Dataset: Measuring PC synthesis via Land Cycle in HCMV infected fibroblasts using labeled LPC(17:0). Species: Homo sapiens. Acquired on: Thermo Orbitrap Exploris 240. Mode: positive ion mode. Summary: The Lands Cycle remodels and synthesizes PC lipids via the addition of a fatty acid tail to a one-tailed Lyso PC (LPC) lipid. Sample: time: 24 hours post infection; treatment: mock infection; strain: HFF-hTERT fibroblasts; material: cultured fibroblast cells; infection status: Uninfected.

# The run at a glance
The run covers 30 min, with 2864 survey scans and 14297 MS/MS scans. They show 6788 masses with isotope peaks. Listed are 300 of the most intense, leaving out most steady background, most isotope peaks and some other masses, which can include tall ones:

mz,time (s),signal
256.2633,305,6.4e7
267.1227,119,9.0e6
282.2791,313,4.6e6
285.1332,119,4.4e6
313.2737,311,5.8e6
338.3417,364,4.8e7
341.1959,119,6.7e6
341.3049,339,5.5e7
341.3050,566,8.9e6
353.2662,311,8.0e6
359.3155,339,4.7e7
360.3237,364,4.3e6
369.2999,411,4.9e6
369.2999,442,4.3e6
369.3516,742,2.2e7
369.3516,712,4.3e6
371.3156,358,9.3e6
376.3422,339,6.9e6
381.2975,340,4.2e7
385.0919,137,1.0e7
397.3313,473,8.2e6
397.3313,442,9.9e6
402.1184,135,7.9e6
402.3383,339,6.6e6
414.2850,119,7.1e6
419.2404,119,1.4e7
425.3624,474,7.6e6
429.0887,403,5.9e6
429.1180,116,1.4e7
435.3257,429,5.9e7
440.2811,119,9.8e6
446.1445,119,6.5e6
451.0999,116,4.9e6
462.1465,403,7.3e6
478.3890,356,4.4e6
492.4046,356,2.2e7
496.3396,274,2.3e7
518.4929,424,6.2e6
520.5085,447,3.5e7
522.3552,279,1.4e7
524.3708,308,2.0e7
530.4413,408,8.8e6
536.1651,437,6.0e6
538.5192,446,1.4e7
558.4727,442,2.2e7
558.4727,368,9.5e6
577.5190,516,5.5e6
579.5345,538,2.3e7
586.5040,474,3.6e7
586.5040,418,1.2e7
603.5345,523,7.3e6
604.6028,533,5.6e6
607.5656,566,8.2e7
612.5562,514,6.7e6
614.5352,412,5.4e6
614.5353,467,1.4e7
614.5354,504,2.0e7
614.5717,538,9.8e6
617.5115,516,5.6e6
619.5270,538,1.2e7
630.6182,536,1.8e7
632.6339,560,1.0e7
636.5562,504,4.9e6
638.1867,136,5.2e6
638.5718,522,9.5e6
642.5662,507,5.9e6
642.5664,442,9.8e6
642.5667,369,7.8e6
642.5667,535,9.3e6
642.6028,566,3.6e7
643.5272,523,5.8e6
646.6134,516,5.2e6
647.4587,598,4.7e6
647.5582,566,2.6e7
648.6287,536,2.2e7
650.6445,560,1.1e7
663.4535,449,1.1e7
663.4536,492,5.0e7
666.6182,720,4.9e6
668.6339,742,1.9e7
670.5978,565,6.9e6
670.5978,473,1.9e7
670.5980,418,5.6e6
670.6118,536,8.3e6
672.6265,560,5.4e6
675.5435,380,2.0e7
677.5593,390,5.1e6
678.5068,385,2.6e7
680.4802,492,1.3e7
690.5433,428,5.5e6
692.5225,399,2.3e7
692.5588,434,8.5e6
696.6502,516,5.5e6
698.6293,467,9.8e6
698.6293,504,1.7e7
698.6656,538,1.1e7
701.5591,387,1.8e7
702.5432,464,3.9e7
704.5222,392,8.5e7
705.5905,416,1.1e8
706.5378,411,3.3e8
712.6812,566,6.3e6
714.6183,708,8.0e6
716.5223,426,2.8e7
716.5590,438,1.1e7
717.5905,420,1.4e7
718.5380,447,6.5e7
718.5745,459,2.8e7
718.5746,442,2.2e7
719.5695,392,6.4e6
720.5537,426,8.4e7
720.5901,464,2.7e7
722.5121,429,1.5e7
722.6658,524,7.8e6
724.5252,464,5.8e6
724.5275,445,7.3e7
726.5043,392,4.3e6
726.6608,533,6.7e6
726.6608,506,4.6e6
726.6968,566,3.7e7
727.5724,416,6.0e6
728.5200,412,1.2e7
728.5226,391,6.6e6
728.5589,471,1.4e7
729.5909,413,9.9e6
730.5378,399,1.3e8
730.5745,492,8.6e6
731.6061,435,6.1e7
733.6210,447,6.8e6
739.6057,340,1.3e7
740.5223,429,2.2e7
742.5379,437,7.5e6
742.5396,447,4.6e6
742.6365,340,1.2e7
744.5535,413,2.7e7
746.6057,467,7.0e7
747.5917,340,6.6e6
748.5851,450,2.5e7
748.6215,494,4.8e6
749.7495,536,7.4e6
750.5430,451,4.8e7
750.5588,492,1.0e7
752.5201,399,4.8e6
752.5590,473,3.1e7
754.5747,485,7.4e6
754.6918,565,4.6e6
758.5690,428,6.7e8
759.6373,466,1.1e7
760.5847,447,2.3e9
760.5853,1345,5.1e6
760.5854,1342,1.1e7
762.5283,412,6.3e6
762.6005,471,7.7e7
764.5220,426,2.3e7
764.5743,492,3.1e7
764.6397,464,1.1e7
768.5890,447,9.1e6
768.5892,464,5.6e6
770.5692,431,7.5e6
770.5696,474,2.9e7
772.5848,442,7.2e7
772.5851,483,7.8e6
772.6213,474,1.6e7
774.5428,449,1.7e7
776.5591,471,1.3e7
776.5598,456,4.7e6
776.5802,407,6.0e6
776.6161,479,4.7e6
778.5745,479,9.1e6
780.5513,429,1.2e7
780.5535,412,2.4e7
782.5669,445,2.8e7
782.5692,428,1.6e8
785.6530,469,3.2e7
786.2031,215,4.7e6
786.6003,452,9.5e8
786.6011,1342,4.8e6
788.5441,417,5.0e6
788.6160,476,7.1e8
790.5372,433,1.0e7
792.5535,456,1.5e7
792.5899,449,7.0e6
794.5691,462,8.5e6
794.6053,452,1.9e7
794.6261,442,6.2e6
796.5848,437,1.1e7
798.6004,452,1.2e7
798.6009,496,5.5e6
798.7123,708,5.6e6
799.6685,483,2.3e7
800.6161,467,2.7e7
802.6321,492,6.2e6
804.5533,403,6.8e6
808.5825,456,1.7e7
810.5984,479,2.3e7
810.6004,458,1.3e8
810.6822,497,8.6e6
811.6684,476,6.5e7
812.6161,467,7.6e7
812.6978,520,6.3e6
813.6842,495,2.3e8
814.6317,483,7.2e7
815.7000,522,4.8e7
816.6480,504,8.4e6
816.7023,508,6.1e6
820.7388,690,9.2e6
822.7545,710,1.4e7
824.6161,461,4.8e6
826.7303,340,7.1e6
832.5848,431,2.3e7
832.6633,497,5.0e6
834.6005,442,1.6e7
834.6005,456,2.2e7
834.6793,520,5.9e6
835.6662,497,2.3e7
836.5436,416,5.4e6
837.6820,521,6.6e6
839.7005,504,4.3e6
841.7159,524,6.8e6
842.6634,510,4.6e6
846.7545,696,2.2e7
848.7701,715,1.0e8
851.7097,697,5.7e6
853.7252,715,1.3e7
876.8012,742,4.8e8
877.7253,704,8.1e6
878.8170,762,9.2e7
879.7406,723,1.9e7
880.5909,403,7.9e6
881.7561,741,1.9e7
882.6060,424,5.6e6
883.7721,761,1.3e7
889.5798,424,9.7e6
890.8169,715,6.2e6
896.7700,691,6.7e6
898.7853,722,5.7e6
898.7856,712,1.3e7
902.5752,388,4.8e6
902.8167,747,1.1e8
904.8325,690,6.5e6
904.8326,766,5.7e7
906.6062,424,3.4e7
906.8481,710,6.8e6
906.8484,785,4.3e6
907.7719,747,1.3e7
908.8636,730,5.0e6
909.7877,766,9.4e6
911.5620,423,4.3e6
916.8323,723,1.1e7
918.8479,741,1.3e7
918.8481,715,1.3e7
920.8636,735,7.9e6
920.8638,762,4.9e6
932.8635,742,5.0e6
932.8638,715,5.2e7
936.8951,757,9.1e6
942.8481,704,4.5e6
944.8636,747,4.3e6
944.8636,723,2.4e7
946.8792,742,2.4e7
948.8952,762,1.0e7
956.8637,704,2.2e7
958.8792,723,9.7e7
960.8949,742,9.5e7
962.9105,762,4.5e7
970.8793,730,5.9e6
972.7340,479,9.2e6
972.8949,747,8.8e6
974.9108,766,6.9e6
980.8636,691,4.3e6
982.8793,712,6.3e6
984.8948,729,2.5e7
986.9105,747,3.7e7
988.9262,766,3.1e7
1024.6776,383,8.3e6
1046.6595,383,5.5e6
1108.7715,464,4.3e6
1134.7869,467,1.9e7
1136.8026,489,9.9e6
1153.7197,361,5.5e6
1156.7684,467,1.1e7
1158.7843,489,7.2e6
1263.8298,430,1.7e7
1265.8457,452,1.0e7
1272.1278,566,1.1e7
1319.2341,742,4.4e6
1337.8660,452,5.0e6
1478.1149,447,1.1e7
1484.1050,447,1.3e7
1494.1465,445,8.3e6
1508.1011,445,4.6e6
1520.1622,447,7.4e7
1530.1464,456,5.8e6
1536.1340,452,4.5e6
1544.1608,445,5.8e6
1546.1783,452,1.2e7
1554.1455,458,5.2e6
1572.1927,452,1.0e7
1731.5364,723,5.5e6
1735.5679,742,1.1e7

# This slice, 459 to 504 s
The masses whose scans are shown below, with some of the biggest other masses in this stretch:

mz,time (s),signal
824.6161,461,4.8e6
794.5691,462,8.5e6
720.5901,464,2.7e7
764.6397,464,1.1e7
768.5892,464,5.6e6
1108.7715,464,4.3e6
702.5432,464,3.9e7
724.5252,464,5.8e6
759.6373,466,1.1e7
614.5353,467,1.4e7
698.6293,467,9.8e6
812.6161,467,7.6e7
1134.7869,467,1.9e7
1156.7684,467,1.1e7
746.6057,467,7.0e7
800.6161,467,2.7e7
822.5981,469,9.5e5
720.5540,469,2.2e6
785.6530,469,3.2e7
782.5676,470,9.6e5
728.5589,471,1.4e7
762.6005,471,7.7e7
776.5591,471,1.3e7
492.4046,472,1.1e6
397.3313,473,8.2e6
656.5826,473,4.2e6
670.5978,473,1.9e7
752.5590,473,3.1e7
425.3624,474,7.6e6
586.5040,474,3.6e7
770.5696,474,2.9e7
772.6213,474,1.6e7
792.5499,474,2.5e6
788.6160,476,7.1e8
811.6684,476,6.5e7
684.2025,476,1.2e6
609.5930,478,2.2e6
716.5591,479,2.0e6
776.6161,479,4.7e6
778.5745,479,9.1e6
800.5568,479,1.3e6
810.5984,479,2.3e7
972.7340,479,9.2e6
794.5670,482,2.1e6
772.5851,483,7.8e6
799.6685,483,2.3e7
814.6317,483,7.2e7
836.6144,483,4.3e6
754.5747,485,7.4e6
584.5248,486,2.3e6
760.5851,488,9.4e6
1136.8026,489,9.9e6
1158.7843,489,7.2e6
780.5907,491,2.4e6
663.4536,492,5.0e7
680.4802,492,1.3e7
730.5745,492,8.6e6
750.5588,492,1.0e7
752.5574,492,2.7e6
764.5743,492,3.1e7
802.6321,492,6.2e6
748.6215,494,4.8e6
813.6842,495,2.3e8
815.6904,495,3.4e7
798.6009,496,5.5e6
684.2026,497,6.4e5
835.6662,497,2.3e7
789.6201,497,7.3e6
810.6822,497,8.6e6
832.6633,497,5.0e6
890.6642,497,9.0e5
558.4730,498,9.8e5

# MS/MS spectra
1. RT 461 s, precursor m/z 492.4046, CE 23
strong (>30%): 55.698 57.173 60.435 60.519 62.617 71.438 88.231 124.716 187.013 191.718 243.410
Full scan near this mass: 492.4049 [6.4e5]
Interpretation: Ion formula probably C30H54NO4+. This scan alone may not settle the call. Much of the strong signal is not assigned to this ion.

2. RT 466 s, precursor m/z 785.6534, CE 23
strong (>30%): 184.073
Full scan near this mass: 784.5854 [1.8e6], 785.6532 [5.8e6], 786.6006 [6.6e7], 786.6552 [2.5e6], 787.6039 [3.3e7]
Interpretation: Probably SM 40:2;O2, C45H89N2O6P, as [M+H]+. Another ion of the same compound would help confirm this. Estimated probability 0.89.
Peaks:
- 184.073 = C5H15NO4P+

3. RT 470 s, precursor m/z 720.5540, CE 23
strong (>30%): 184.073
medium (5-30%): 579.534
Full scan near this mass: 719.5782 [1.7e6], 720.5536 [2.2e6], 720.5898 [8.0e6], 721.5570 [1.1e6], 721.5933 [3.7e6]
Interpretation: Composition C39H79NO8P+; not identified further. Estimated probability 0.99. Class: Glycerophospholipids.
Peaks:
- 184.073 = C5H15NO4P+
- 579.534 = C37H71O4+

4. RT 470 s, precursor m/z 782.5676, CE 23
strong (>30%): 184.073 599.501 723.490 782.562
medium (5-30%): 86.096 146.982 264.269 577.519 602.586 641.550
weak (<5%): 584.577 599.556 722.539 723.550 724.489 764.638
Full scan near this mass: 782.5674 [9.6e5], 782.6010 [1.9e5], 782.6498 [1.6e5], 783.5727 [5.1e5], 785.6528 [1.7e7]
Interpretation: Mass differences fit C2H8NO4P to 641.550. No confident formula. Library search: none.

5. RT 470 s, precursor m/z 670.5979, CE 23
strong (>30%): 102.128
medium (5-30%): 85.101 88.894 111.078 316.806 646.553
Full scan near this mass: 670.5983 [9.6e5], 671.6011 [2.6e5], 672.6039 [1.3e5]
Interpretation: Ion formula probably C40H80NO6+. This scan alone may not settle the call. Estimated probability 0.74.
Peaks:
- 85.101 = C6H13+
- 102.128 = C6H16N+

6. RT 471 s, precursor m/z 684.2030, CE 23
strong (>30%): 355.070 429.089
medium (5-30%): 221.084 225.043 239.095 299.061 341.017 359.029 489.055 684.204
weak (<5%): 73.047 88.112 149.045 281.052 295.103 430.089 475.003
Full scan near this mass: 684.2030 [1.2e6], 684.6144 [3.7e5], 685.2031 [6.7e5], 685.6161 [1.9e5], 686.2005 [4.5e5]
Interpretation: Reads as siloxane background ion. Estimated probability 0.95.

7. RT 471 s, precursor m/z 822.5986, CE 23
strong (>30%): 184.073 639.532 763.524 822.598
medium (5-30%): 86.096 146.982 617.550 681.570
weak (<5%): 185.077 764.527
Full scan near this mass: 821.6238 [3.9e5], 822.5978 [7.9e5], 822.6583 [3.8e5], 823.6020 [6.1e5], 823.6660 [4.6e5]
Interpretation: Composition C45H86NNaO8P+; not identified further. Another ion of the same compound would help confirm this. Estimated probability 0.92.
Peaks:
- 86.096 = C5H12N+
- 146.982 = C2H5NaO4P+
- 617.550 = C40H73O4+
- 763.524 = C42H77NaO8P+ loss of C3H9N
- 822.598 = C45H86NNaO8P+ precursor

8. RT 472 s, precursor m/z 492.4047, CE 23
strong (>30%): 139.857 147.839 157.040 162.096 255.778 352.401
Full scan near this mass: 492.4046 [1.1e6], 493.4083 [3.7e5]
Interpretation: Ion formula probably C30H54NO4+. This scan alone may not settle the call. Much of the strong signal is not assigned to this ion.

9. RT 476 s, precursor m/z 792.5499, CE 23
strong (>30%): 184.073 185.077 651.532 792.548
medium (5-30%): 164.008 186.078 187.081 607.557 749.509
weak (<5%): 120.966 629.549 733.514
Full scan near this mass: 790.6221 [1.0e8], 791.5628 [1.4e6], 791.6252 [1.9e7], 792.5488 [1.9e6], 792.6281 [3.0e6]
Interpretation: Composition C43H80NNaO8P+; not identified further. Another ion of the same compound would help confirm this. Estimated probability 0.97.
Peaks:
- 164.008 = C2H8NNaO4P+
- 651.532 = C41H72NaO4+
- 749.509 = C41H75NaO8P+ loss of C2H5N
- 792.548 = C43H80NNaO8P+ precursor

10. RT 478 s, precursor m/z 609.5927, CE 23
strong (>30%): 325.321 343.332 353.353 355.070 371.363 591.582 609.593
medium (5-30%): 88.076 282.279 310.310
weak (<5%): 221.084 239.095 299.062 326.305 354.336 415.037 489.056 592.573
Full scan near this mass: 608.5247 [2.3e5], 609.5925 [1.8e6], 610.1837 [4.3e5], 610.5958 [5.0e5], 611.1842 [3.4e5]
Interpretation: C38H77N2O3+; most likely C38H76N2O3 as [M+H]+. No structure assigned. Estimated probability 0.95.
Peaks:
- 88.076 = C4H10NO+
- 282.279 = C18H36NO+
- 310.310 = C20H40NO+
- 325.321 = C20H41N2O+
- 326.305 = C20H40NO2+
- 343.332 = C20H43N2O2+
- 353.353 = C22H45N2O+
- 354.336 = C22H44NO2+
- 371.363 = C22H47N2O2+
- 591.582 = C38H75N2O2+ loss of H2O
- 609.593 = C38H77N2O3+ precursor

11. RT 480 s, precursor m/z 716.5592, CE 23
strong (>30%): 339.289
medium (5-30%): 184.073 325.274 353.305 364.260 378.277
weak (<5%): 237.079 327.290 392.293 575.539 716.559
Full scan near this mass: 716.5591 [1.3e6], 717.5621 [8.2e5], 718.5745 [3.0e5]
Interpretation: C40H79NO7P+; most likely C40H78NO7P as [M+H]+. No structure assigned. Estimated probability 0.97. Class: Glycerophospholipids.
Peaks:
- 184.073 = C5H15NO4P+
- 325.274 = C20H37O3+
- 339.289 = C21H39O3+
- 353.305 = C22H41O3+
- 364.260 = C18H39NO4P+
- 378.277 = C19H41NO4P+
- 716.559 = C40H79NO7P+ precursor

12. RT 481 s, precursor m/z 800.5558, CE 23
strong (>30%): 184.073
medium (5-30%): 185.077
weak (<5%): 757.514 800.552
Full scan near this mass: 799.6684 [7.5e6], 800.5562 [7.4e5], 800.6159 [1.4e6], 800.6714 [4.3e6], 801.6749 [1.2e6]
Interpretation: Composition C45H80NNaO7P+; not identified further. Another ion of the same compound would help confirm this. Estimated probability 0.94.
Peaks:
- 757.514 = C43H75NaO7P+ loss of C2H5N
- 800.552 = C45H80NNaO7P+ precursor

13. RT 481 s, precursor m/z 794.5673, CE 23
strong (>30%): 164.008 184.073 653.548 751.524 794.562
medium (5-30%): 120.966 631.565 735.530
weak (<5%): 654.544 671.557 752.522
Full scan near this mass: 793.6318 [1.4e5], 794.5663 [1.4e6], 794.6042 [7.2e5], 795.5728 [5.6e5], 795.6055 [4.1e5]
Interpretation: Composition C43H82NNaO8P+; not identified further. Another ion of the same compound would help confirm this. Estimated probability 0.98.
Peaks:
- 164.008 = C2H8NNaO4P+
- 631.565 = C41H75O4+
- 653.548 = C41H74NaO4+
- 751.524 = C41H77NaO8P+ loss of C2H5N
- 794.562 = C43H82NNaO8P+ precursor

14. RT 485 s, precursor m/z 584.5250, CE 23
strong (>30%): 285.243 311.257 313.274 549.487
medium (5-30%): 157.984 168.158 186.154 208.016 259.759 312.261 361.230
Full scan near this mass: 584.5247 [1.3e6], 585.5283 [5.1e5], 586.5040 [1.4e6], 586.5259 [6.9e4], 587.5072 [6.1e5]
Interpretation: diacylglycerol; DG 32:1; C35H66O5; [M+NH4]+.
Peaks:
- 285.243 = C17H33O3+
- 311.257 = C19H35O3+
- 313.274 = C19H37O3+
- 549.487 = C35H65O4+ loss of H2O + NH3

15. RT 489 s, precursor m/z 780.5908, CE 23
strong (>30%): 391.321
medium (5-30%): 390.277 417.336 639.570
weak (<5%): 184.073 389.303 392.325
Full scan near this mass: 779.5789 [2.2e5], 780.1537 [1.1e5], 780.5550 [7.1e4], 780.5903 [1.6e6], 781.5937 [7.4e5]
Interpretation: C45H83NO7P+; most likely C45H82NO7P as [M+H]+. No structure assigned. Estimated probability 0.98.
Peaks:
- 390.277 = C20H41NO4P+
- 391.321 = C25H43O3+
- 417.336 = C27H45O3+
- 639.570 = C43H75O3+

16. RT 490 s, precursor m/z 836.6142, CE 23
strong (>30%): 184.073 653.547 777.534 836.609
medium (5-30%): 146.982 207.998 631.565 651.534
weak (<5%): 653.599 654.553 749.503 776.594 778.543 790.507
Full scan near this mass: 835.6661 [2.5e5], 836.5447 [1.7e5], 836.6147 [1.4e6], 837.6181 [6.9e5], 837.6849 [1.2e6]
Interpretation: Composition C46H88NNaO8P+; not identified further. Estimated probability 0.97. Class: Glycerophospholipids. Another ion of the same compound would help confirm this.
Peaks:
- 146.982 = C2H5NaO4P+
- 207.998 = C3H8NNaO6P+
- 653.599 = C41H82O3P+
- 836.609 = C46H88NNaO8P+ precursor

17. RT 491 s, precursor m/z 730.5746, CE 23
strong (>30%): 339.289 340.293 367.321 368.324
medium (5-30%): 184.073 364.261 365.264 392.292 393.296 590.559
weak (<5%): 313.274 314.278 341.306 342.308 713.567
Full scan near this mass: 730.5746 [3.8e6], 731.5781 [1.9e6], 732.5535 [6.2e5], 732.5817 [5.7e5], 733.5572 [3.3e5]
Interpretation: Composition C41H81NO7P+; not identified further. Estimated probability 0.97. Class: Glycerophospholipids.
Peaks:
- 184.073 = C5H15NO4P+
- 339.289 = C21H39O3+
- 364.261 = C18H39NO4P+
- 367.321 = C23H43O3+
- 392.292 = C20H43NO4P+

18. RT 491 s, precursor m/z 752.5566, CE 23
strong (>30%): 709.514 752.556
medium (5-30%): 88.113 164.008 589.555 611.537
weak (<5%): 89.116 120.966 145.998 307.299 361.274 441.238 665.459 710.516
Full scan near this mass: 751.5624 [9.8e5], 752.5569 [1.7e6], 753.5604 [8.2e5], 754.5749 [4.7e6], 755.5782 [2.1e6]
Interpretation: C41H80NNaO7P+; most likely C41H80NO7P as [M+Na]+. No structure assigned. Estimated probability 0.89.
Peaks:
- 88.113 = C5H14N+
- 164.008 = C2H8NNaO4P+
- 589.555 = C39H73O3+
- 611.537 = C39H72NaO3+
- 709.514 = C39H75NaO7P+ loss of C2H5N
- 752.556 = C41H80NNaO7P+ precursor

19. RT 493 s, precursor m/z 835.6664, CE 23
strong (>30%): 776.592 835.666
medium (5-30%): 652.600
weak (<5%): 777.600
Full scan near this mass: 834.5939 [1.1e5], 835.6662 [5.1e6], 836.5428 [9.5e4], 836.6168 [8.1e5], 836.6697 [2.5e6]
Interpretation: [M+Na]+ of SM 42:2;O2, C47H93N2O6P. Estimated probability 0.95.
Peaks:
- 652.600 = C42H79NNaO2+
- 776.592 = C44H84NNaO6P+ loss of C3H9N
- 835.666 = C47H93N2NaO6P+ precursor

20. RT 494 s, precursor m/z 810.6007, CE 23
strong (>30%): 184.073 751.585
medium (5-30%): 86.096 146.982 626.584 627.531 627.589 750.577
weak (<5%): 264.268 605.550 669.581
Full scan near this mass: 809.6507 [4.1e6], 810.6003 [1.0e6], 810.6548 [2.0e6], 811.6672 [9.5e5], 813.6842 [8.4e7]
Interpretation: Ion formula probably C46H85NO8P+. This scan alone may not settle the call. The spectrum may be mixed.

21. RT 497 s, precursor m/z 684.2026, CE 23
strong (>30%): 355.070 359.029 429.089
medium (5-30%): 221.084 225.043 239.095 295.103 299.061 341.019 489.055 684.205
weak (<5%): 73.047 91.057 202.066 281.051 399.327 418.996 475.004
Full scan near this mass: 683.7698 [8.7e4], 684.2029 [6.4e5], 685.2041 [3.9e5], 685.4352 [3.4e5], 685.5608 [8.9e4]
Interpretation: Reads as siloxane background ion. Estimated probability 0.95.

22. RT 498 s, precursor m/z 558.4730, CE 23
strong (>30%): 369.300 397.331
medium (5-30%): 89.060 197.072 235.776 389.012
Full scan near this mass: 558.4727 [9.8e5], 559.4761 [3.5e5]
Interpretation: Ion formula probably C32H64NO6+.
Peaks:
- 369.300 = C22H41O4+
- 397.331 = C24H45O4+

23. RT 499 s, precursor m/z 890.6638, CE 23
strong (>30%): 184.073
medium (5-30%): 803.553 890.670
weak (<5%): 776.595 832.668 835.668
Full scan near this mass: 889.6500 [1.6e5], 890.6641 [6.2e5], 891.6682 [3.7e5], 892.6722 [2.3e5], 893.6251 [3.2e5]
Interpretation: Lipid: PC 44:6 (C52H92NO8P, [M+H]+).
Peaks:
- 184.073 = C5H15NO4P+
- 890.670 = C52H93NO8P+ precursor

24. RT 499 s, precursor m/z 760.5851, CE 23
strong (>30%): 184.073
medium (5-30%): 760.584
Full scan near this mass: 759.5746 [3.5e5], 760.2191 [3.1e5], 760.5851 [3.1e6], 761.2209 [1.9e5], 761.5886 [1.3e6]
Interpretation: C42H83NO8P+; most likely C42H82NO8P as [M+H]+. No structure assigned. Estimated probability 0.89. Class: Glycerophospholipids.
Peaks:
- 184.073 = C5H15NO4P+
- 760.584 = C42H83NO8P+ precursor

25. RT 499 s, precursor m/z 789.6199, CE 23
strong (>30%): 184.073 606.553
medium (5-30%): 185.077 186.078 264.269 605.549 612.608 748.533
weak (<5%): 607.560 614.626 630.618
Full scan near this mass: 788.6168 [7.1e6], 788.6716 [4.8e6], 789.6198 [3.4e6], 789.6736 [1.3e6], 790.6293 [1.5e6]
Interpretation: Probably PC 36:1, C44H86NO8P, as [M+H]+. The selected precursor is its M+1 isotope peak. Estimated probability 0.85.

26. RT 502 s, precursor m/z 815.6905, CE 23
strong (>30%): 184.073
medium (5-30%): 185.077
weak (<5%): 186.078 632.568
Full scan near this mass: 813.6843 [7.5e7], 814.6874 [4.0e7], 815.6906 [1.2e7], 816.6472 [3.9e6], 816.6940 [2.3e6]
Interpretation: Probably SM 42:2;O2, C47H93N2O6P, as [M+H]+. The selected precursor is its M+2 isotope peak. Estimated probability 0.75.

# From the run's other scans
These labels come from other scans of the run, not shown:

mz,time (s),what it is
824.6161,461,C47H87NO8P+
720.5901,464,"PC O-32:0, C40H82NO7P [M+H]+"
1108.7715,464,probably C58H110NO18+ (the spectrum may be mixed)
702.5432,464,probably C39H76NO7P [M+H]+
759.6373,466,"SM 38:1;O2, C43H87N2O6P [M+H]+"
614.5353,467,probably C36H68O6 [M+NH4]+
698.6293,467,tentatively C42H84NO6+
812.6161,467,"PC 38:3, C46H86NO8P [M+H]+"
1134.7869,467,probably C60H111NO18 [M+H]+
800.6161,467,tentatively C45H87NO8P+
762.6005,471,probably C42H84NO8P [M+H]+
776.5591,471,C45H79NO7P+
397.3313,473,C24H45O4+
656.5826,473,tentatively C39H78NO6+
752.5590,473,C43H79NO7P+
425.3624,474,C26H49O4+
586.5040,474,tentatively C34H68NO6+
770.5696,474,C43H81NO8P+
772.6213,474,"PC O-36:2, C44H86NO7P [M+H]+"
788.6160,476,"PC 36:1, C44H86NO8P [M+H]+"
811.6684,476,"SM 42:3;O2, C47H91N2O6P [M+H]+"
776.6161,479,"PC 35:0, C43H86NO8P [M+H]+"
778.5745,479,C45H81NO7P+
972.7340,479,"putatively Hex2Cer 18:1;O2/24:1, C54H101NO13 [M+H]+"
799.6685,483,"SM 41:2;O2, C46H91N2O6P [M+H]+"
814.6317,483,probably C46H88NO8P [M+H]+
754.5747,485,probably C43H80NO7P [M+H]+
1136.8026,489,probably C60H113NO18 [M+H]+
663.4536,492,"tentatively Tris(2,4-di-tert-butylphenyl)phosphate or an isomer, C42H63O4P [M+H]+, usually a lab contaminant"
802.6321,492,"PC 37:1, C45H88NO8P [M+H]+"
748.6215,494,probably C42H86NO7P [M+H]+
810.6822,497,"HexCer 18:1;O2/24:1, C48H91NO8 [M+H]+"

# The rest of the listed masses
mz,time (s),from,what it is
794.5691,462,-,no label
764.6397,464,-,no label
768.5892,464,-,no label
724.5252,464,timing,probably [M+Na]+ of the molecule that gives 702.5432 (C39H76NO7P)
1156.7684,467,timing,probably [M+Na]+ of the molecule that gives 1134.7869 (C60H111NO18)
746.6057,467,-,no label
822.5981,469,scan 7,probably C45H86NNaO8P+
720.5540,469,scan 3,C39H79NO8P+
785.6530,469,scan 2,"likely SM 40:2;O2, C45H89N2O6P [M+H]+"
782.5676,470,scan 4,no label
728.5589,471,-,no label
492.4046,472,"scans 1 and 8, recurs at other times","tentatively C30H54NO4+ (the spectrum may be mixed) (perhaps background, or a peak's tail)"
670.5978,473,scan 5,tentatively C40H80NO6+
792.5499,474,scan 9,probably C43H80NNaO8P+
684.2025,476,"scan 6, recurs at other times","probably a siloxane background ion (perhaps background, or a peak's tail)"
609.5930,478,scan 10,probably C38H76N2O3 [M+H]+
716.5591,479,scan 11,probably C40H78NO7P [M+H]+
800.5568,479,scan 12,probably C45H80NNaO7P+
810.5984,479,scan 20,tentatively C46H85NO8P+ (the spectrum may be mixed)
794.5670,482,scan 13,probably C43H82NNaO8P+
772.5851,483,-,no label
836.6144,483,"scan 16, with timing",probably [M+Na]+ of the molecule that gives 814.6317 (C46H88NO8P)
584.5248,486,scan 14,"DG 32:1, C35H66O5 [M+NH4]+"
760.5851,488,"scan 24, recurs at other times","probably C42H82NO8P [M+H]+ (perhaps background, or a peak's tail)"
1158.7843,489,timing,probably [M+Na]+ of the molecule that gives 1136.8026 (C60H113NO18)
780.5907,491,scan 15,probably C45H82NO7P [M+H]+
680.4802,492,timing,"probably [M+NH4]+ of the molecule that gives 663.4536 (tentatively Tris(2,4-di-tert-butylphenyl)phosphate or an isomer), usually a lab contaminant"
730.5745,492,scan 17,C41H81NO7P+
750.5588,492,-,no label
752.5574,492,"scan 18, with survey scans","probably an isotope peak of 750.5588, and not the ion that its scan alone suggests"
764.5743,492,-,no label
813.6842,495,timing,probably [M+H]+ of the molecule that gives 835.6662 (SM 42:2;O2)
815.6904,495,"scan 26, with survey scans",probably an isotope peak of 813.6842
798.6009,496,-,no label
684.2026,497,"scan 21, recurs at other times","probably a siloxane background ion (perhaps background, or a peak's tail)"
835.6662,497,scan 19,"SM 42:2;O2, C47H93N2O6P [M+Na]+"
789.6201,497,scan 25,perhaps an isotope peak of C44H87NO8P+
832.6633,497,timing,probably [M+Na]+ of the molecule that gives 810.6822 (HexCer 18:1;O2/24:1)
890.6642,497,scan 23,"PC 44:6, C52H92NO8P [M+H]+"
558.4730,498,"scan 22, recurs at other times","tentatively C32H64NO6+ (perhaps background, or a peak's tail)"

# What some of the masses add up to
- At 464 s, 2 masses probably come from one molecule, C39H76NO7P: 702.5432 [M+H]+ and 724.5252 [M+Na]+.
- At 467 s, 2 masses probably come from one molecule, C60H111NO18: 1134.7869 [M+H]+ and 1156.7684 [M+Na]+.
- At 483 s, 2 masses probably come from one molecule, C46H88NO8P: 814.6317 [M+H]+ and 836.6144 [M+Na]+.
- At 489 s, 2 masses probably come from one molecule, C60H113NO18: 1136.8026 [M+H]+ and 1158.7843 [M+Na]+.
- At 492 s, 2 masses probably come from one molecule, tentatively Tris(2,4-di-tert-butylphenyl)phosphate or an isomer (C42H63O4P), usually a lab contaminant: 663.4536 [M+H]+ and 680.4802 [M+NH4]+.
- At 497 s, 2 masses probably come from one molecule, SM 42:2;O2 (C47H93N2O6P): 835.6662 [M+Na]+ and 813.6842 [M+H]+.
- At 497 s, 2 masses probably come from one molecule, HexCer 18:1;O2/24:1 (C48H91NO8): 810.6822 [M+H]+ and 832.6633 [M+Na]+.